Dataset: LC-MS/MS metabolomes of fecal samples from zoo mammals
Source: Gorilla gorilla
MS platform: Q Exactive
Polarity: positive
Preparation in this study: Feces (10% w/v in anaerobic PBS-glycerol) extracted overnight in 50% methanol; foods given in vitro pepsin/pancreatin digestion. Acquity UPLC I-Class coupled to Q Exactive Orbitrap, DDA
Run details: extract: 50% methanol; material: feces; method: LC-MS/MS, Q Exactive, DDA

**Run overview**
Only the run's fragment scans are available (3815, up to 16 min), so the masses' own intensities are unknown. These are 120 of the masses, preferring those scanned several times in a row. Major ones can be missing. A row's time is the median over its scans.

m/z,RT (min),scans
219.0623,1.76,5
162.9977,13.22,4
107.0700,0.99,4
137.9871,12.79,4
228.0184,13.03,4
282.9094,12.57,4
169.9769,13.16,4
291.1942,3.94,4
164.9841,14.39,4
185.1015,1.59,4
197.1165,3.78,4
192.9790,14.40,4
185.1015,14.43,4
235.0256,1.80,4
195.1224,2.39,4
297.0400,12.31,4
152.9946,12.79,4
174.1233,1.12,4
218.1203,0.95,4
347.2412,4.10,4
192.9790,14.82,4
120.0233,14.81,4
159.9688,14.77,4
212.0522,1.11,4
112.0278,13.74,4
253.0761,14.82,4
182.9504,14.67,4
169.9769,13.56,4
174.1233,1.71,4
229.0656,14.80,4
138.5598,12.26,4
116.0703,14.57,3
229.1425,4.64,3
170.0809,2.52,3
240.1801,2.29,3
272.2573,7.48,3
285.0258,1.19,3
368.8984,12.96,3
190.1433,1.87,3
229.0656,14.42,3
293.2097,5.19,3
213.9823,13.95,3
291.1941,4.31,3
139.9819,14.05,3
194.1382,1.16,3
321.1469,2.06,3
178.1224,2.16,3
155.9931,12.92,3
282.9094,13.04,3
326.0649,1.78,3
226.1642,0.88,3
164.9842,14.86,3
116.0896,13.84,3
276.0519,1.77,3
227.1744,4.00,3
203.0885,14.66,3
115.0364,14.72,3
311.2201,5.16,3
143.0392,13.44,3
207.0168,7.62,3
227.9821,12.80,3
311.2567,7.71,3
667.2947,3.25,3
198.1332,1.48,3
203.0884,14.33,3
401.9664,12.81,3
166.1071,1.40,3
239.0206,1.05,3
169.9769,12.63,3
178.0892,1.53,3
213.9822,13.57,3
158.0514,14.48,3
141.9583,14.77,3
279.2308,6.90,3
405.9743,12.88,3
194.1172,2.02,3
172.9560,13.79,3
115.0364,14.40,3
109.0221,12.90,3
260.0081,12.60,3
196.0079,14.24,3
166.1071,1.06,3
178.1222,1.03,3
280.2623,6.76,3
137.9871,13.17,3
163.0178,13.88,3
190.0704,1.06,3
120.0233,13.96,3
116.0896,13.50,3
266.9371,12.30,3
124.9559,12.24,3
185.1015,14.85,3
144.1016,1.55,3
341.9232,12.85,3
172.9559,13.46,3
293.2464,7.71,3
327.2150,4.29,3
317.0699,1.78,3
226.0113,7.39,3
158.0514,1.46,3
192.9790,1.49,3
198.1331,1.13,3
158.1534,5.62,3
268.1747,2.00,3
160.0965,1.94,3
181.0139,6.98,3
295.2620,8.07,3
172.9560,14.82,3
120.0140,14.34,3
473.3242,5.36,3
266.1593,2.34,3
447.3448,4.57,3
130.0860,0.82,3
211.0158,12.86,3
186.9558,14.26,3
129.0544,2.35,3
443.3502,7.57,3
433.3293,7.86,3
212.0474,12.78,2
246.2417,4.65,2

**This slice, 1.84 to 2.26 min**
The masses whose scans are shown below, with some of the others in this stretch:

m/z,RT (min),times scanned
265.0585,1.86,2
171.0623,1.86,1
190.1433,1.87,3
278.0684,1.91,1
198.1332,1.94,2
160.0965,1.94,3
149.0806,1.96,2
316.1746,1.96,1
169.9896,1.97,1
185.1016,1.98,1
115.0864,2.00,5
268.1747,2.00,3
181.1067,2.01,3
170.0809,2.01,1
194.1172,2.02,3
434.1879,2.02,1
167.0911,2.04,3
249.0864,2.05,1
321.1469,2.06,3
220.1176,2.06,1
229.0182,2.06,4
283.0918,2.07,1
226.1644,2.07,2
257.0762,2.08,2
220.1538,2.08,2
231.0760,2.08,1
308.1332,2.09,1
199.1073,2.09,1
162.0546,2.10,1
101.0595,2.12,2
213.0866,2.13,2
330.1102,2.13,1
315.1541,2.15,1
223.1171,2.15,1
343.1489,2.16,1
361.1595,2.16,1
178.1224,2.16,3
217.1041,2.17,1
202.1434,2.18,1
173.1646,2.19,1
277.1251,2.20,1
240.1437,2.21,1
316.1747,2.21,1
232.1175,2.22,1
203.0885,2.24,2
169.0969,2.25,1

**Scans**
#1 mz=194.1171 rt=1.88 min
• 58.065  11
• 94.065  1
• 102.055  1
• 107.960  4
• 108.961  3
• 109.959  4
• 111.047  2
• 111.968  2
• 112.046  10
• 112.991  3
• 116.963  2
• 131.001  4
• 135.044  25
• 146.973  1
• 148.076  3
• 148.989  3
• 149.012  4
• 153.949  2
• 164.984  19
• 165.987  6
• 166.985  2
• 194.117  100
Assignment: Tentative composition C11H16NO2+.

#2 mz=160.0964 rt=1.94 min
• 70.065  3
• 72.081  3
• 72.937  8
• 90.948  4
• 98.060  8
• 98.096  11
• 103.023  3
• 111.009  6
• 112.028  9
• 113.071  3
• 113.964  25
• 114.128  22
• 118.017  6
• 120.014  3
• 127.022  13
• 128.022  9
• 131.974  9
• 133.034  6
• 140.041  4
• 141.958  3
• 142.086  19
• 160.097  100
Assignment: Composition C7H14NO3+; not identified further. This scan alone may not settle the call.

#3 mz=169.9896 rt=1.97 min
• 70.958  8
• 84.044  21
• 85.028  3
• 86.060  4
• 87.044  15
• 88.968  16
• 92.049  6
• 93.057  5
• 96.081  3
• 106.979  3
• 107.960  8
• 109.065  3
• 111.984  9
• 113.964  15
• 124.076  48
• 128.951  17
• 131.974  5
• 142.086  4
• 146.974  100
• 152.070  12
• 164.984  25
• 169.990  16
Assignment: Likely inorganic or metal-containing ion.

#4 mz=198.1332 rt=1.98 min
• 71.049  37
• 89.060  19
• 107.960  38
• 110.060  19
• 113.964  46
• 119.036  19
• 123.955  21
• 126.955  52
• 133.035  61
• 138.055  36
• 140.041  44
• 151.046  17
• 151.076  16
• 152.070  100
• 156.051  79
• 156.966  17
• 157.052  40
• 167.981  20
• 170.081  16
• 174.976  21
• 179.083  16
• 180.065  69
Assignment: Composition C7H20NO5+; not identified further. This scan alone may not settle the call. Much of the strong signal is not assigned to this ion.

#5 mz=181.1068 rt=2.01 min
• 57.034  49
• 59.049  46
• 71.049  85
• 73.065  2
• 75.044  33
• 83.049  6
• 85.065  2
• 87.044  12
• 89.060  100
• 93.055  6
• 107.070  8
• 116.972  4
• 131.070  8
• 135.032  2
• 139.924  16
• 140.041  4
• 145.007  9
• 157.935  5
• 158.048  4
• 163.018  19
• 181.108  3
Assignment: Ion C7H17O5+, likely [M+H]+ of C7H16O5; structure open. Class: Glycerolipids.
Ranked candidates for C7H16O5 [M+H]+:
0.16 3-(2-hydroxy-3-methoxypropoxy)propane-1,2-diol, COCC(O)COCC(O)CO
0.12 3-[(2S)-3-hydroxy-2-methoxypropoxy]propane-1,2-diol, COC(CO)COCC(O)CO
0.05 COCC(CO)OC(CO)CO (in silico)
0.04 2-(2-hydroxy-3-methoxypropoxy)propane-1,3-diol, COCC(O)COC(CO)CO
0.63 not listed
Fragment ions:
m/z 181.108 precursor
m/z 131.070 C6H11O3+
m/z 107.070 C4H11O3+ loss of C3H6O2
m/z 93.055 C3H9O3+ loss of C4H8O2
m/z 89.060 C4H9O2+ loss of C3H8O3
m/z 87.044 C4H7O2+
m/z 83.049 C5H7O+
m/z 75.044 C3H7O2+
m/z 71.049 C4H7O+
m/z 59.049 C3H7O+
m/z 57.034 C3H5O+

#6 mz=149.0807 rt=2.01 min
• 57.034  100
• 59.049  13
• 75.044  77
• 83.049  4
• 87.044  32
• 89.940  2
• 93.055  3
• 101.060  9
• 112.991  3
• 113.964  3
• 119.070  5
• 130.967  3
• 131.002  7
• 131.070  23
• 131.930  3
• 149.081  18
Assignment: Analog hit: Ethylene glycol diglycidyl ether | C(COCC1CO1)OCC1CO1 | [M+H]+ | delta -26.0157 | -C2H2. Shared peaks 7, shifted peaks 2. That gives C6H12O4 ([M+H]+). The formula is firmer than the structure.
Fragment ions:
m/z 149.081 precursor
m/z 131.070 C6H11O3+ loss of H2O
m/z 119.070 C5H11O3+ loss of CH2O
m/z 101.060 C5H9O2+ loss of CH4O2
m/z 93.055 C3H9O3+ loss of C3H4O
m/z 87.044 C4H7O2+ loss of C2H6O2
m/z 83.049 C5H7O+
m/z 75.044 C3H7O2+ loss of C3H6O2
m/z 59.049 C3H7O+ loss of C3H6O3
m/z 57.034 C3H5O+ loss of C3H8O3

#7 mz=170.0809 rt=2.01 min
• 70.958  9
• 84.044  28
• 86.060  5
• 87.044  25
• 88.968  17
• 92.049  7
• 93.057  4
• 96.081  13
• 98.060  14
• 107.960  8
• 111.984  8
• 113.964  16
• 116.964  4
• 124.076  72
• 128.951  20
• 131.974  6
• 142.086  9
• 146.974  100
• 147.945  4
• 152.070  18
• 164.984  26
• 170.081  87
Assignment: Composition C8H12NO3+; not identified further. This ion alone may not settle the call.

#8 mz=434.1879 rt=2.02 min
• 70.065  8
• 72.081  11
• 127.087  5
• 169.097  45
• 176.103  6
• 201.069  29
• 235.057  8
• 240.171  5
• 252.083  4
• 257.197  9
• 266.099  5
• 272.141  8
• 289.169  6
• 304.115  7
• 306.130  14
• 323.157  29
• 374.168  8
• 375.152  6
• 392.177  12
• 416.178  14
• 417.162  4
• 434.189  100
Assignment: Ion C17H32N5O4S2+, likely [M+H]+ of C17H31N5O4S2; structure open. This scan alone may not settle the call.
Fragment ions:
m/z 434.189 precursor
m/z 417.162 C17H29N4O4S2+ loss of NH3
m/z 416.178 C17H30N5O3S2+ loss of H2O
m/z 392.177 C15H30N5O3S2+ loss of C2H2O
m/z 375.152 C15H27N4O3S2+ loss of C2H5NO
m/z 374.168 C15H28N5O2S2+ loss of C2H4O2
m/z 323.157 C12H27N4O2S2+
m/z 306.130 C12H24N3O2S2+
m/z 304.115 C12H22N3O2S2+
m/z 289.169 C12H25N4O2S+
m/z 266.099 C9H20N3O2S2+
m/z 257.197 C12H25N4O2+
m/z 240.171 C12H22N3O2+
m/z 176.103 C6H14N3O3+
m/z 169.097 C8H13N2O2+
m/z 127.087 C6H11N2O+
m/z 72.081 C4H10N+
m/z 70.065 C4H8N+

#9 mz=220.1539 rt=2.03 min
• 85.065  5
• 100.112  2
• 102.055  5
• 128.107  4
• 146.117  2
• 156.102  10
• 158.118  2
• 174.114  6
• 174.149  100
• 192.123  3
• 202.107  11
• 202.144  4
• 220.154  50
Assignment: Ion C10H22NO4+, likely [M+H]+ of C10H21NO4; structure open. Class: Carboxylic acids and derivatives.
Fragment ions:
m/z 220.154 precursor
m/z 174.149 C9H20NO2+ loss of CH2O2
m/z 156.102 C8H14NO2+
m/z 128.107 C7H14NO+ loss of C3H8O3
m/z 102.055 C4H8NO2+
m/z 85.065 C5H9O+

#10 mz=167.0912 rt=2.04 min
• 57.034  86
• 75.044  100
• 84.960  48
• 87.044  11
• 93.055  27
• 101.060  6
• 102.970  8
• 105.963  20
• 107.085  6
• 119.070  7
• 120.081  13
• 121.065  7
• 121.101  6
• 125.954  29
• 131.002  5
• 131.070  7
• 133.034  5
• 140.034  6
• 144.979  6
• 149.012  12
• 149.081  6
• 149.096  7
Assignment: Fragments with one fitting formula: 149.081 C6H13O4+, 119.070 C5H11O3+, 101.060 C5H9O2+, 93.055 C3H9O3+, 75.044 C3H7O2+.

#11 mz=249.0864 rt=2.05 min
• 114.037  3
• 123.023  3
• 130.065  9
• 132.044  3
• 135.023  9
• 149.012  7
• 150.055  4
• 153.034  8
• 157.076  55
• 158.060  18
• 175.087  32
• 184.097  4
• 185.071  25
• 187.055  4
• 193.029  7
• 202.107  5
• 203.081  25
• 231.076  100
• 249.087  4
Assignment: Tentative composition C12H13N2O4+.
Fragment ions:
m/z 249.087 precursor
m/z 231.076 C12H11N2O3+ loss of H2O
m/z 203.081 C11H11N2O2+ loss of CH2O2
m/z 185.071 C11H9N2O+ loss of CH2O2 + H2O
m/z 175.087 C10H11N2O+ loss of C2H2O3
m/z 158.060 C10H8NO+ loss of C2H5NO3
m/z 157.076 C10H9N2+ loss of C2H4O4
m/z 150.055 C8H8NO2+ loss of C4H5NO2
m/z 130.065 C9H8N+

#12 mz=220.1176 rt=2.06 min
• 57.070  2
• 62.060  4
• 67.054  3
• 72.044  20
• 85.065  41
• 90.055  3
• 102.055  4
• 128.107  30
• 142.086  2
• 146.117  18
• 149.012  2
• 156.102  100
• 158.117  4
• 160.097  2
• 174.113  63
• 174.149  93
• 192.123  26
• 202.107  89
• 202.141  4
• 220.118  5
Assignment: Ion C9H18NO5+, likely [M+H]+ of C9H17NO5; structure open. Class: Carboxylic acids and derivatives.
Fragment ions:
m/z 220.118 precursor
m/z 202.107 C9H16NO4+ loss of H2O
m/z 192.123 C8H18NO4+ loss of CO
m/z 174.113 C8H16NO3+ loss of CH2O2
m/z 156.102 C8H14NO2+ loss of CH2O2 + H2O
m/z 146.117 C7H16NO2+ loss of C2H2O3
m/z 128.107 C7H14NO+ loss of C2H4O4
m/z 102.055 C4H8NO2+
m/z 85.065 C5H9O+
m/z 72.044 C3H6NO+
m/z 62.060 C2H8NO+

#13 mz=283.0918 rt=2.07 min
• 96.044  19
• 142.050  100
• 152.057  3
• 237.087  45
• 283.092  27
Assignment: Formula C12H14N2O6 ([M+H]+), rings plus double bonds: 7. No structure assigned.
Fragment ions:
m/z 283.092 precursor
m/z 237.087 C11H13N2O4+ loss of CH2O2
m/z 142.050 C6H8NO3+
m/z 96.044 C5H6NO+

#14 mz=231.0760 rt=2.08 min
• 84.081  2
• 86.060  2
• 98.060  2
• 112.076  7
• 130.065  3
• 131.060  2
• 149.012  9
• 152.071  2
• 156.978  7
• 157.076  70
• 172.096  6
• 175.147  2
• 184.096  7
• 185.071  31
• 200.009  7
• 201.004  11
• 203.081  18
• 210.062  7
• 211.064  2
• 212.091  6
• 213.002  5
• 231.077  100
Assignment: Tentative composition C12H11N2O3+.
Fragment ions:
m/z 231.077 precursor
m/z 203.081 C11H11N2O2+ loss of CO
m/z 185.071 C11H9N2O+ loss of CH2O2
m/z 157.076 C10H9N2+ loss of C2H2O3

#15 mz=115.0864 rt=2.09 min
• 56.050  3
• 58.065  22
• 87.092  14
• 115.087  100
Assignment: Tentatively 1,3-Dimethyl-2-imidazolidinone, CN1CCN(C)C1=O (C5H10N2O, [M+H]+).
Ranked candidates for C5H10N2O [M+H]+:
0.68 1,3-Dimethyl-2-imidazolidinone, CN1CCN(C)C1=O
0.07 1-methylpiperazin-2-one, CN1CCNCC1=O
0.25 not listed
Fragment ions:
m/z 115.087 precursor
m/z 87.092 C4H11N2+ loss of CO
m/z 58.065 C3H8N+ loss of C2H3NO
m/z 56.050 C3H6N+ loss of C2H5NO

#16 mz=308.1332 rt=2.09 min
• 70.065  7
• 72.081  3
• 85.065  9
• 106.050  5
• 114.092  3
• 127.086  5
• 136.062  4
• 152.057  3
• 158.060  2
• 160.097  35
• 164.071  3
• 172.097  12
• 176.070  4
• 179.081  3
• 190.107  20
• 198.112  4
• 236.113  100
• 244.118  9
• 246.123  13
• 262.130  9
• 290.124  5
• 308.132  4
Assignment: Ion C12H22NO8+, likely [M+H]+ of C12H21NO8; structure open.
Fragment ions:
m/z 308.132 precursor
m/z 290.124 C12H20NO7+ loss of H2O
m/z 244.118 C11H18NO5+ loss of CH2O2 + H2O
m/z 236.113 C9H18NO6+ loss of C3H4O2
m/z 198.112 C10H16NO3+
m/z 190.107 C8H16NO4+
m/z 172.097 C8H14NO3+
m/z 160.097 C7H14NO3+
m/z 106.050 C3H8NO3+
m/z 85.065 C5H9O+
m/z 70.065 C4H8N+

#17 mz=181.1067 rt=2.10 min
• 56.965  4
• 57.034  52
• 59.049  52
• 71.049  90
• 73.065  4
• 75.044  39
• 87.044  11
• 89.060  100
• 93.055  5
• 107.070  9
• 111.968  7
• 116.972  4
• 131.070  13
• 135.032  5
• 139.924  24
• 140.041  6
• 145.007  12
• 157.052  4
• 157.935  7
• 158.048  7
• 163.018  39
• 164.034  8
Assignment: Ion C7H17O5+, likely [M+H]+ of C7H16O5; structure open. Class: Glycerolipids.
Ranked candidates for C7H16O5 [M+H]+:
0.16 3-(2-hydroxy-3-methoxypropoxy)propane-1,2-diol, COCC(O)COCC(O)CO
0.12 3-[(2S)-3-hydroxy-2-methoxypropoxy]propane-1,2-diol, COC(CO)COCC(O)CO
0.05 COCC(CO)OC(CO)CO (in silico)
0.04 2-(2-hydroxy-3-methoxypropoxy)propane-1,3-diol, COCC(O)COC(CO)CO
0.63 not listed
Fragment ions:
m/z 131.070 C6H11O3+
m/z 107.070 C4H11O3+ loss of C3H6O2
m/z 93.055 C3H9O3+ loss of C4H8O2
m/z 89.060 C4H9O2+ loss of C3H8O3
m/z 87.044 C4H7O2+
m/z 75.044 C3H7O2+
m/z 73.065 C4H9O+
m/z 71.049 C4H7O+
m/z 59.049 C3H7O+
m/z 57.034 C3H5O+

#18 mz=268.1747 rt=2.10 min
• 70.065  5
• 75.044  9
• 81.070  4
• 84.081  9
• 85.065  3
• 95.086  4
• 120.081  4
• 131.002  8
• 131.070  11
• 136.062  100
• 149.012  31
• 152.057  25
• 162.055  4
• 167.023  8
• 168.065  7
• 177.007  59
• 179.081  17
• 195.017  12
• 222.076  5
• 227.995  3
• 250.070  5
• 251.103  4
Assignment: Tentative composition C11H26NO6+. This spectrum alone may not be enough to confirm it.

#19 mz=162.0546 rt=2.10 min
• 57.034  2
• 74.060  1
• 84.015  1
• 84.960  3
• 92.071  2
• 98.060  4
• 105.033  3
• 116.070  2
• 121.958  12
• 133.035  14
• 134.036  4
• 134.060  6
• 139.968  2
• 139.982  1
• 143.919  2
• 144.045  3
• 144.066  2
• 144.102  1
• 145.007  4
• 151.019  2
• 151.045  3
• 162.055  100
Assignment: Tentative composition C9H8NO2+. This spectrum alone may not be enough to confirm it.

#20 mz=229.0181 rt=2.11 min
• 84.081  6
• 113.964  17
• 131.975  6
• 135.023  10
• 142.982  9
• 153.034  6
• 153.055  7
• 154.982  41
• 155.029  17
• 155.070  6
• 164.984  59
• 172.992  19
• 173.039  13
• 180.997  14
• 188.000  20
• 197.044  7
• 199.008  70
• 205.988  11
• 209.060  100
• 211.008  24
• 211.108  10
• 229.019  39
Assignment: Likely iron adduct ion: FeC5H17O4S+. This scan alone may not settle the call.

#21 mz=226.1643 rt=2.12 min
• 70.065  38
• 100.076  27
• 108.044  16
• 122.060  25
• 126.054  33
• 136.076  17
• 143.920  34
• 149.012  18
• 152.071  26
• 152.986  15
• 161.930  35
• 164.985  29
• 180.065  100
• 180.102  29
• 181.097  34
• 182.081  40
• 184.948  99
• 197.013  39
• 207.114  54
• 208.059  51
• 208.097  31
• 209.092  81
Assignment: Fragments with one fitting formula: 70.065 C4H8N+. Commonly read as 70.065 (proline immonium), though other structures fit.

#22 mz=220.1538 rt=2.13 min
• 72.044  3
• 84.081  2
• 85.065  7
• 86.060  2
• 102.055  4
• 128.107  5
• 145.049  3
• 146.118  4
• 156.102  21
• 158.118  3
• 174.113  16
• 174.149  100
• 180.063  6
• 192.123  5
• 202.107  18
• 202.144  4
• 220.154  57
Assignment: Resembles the [M+H]+ spectrum of a known compound (CC(C)C(NC(C)C(O)O)C(=O)O, m/z 192.1230); the precursor differs by +C2H4. 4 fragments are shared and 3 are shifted. Ion C10H22NO4+, neutral C10H21NO4. The link is tentative.
Fragment ions:
m/z 220.154 precursor
m/z 202.144 C10H20NO3+ loss of H2O
m/z 192.123 C8H18NO4+ loss of C2H4
m/z 174.149 C9H20NO2+ loss of CH2O2
m/z 174.113 C8H16NO3+ loss of C2H6O
m/z 158.118 C8H16NO2+ loss of C2H6O2
m/z 156.102 C8H14NO2+
m/z 146.118 C7H16NO2+ loss of C3H6O2
m/z 128.107 C7H14NO+ loss of C3H8O3
m/z 84.081 C5H10N+

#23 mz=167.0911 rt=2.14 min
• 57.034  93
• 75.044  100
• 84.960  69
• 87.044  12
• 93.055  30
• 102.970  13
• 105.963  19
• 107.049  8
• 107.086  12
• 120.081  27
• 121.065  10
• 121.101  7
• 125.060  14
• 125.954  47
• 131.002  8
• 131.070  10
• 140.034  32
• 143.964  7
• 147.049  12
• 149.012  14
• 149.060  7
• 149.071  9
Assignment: Fragments with one fitting formula: 93.055 C3H9O3+, 75.044 C3H7O2+.

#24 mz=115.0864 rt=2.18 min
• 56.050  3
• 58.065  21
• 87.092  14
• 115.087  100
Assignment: Tentatively 1,3-Dimethyl-2-imidazolidinone, CN1CCN(C)C1=O (C5H10N2O, [M+H]+).
Ranked candidates for C5H10N2O [M+H]+:
0.68 1,3-Dimethyl-2-imidazolidinone, CN1CCN(C)C1=O
0.07 1-methylpiperazin-2-one, CN1CCNCC1=O
0.25 not listed
Fragment ions:
m/z 115.087 precursor
m/z 87.092 C4H11N2+ loss of CO
m/z 58.065 C3H8N+ loss of C2H3NO
m/z 56.050 C3H6N+ loss of C2H5NO

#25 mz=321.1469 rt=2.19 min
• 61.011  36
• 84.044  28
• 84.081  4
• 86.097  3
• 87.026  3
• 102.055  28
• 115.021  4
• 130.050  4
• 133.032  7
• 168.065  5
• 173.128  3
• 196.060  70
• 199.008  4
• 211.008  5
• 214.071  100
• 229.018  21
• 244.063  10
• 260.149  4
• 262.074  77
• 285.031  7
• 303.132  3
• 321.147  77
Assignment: Mass differences fit C3H9N to 262.074. Ranked ion formulas (unconfirmed): C13H25N2O5S+ 0.69. Top candidate: [M+H]+ of C13H24N2O5S. If C13H25N2O5S+: fragment formulas: 262.074 C10H16NO5S+, 260.149 C12H22NO5+, 244.063 C10H14NO4S+, 214.071 C9H12NO5+, 168.065 C8H10NO3+, 133.032 C5H9O2S+, 130.050 C5H8NO3+, 102.055 C4H8NO2+, 84.081 C5H10N+, 84.044 C4H6NO+, 61.011 C2H5S+.

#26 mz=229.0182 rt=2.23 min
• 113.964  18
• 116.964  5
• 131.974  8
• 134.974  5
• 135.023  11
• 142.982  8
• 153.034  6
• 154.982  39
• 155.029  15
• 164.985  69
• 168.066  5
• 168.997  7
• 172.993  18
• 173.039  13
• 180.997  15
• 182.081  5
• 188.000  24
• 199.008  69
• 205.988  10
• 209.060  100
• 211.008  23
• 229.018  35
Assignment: Likely iron adduct ion: FeC5H17O4S+. This scan alone may not settle the call.

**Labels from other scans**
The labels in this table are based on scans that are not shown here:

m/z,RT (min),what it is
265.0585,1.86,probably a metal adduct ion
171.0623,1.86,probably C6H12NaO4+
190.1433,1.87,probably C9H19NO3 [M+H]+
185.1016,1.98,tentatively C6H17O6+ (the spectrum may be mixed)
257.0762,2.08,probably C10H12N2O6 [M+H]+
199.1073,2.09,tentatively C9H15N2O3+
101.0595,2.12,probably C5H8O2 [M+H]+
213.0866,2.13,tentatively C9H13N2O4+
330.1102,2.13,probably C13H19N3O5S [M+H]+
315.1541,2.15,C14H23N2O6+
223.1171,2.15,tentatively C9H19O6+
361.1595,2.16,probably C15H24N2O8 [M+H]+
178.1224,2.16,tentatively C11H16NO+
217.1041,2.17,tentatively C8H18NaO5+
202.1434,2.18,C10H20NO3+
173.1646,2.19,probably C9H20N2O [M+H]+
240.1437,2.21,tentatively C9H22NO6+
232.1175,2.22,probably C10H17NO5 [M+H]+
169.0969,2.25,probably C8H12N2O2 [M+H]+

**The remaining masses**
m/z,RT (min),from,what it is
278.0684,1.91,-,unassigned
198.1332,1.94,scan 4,probably C7H20NO5+ (the spectrum may be mixed)
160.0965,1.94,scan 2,probably C7H14NO3+
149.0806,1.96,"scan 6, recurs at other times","probably C6H12O4 [M+H]+ (perhaps background, or a peak's tail)"
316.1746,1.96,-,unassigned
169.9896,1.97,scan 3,probably an inorganic or metal-containing ion
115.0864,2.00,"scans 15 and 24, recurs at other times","tentatively 1,3-Dimethyl-2-imidazolidinone, C5H10N2O [M+H]+ (perhaps background, or a peak's tail)"
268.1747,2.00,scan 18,tentatively C11H26NO6+
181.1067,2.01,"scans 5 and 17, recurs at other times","probably C7H16O5 [M+H]+ (perhaps background, or a peak's tail)"
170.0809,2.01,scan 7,probably C8H12NO3+
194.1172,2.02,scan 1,tentatively C11H16NO2+
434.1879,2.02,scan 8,probably C17H31N5O4S2 [M+H]+
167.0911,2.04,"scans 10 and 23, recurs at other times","unassigned (perhaps background, or a peak's tail)"
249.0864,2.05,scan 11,tentatively C12H13N2O4+
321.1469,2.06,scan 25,unassigned
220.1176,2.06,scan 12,probably C9H17NO5 [M+H]+
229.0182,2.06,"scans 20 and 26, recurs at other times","probably an iron adduct ion (perhaps background, or a peak's tail)"
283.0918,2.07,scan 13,probably C12H14N2O6 [M+H]+
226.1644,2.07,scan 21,unassigned
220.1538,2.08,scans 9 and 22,probably C10H21NO4 [M+H]+
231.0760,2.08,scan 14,tentatively C12H11N2O3+
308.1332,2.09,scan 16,probably C12H21NO8 [M+H]+
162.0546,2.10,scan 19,tentatively C9H8NO2+
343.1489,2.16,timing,probably [M+H-H2O]+ of the molecule that gives 361.1595 (C15H24N2O8)
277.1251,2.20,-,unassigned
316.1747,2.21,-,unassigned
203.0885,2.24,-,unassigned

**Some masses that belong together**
- At 2.16 min, 2 masses probably come from one molecule, C15H24N2O8: 361.1595 [M+H]+ and 343.1489 [M+H-H2O]+.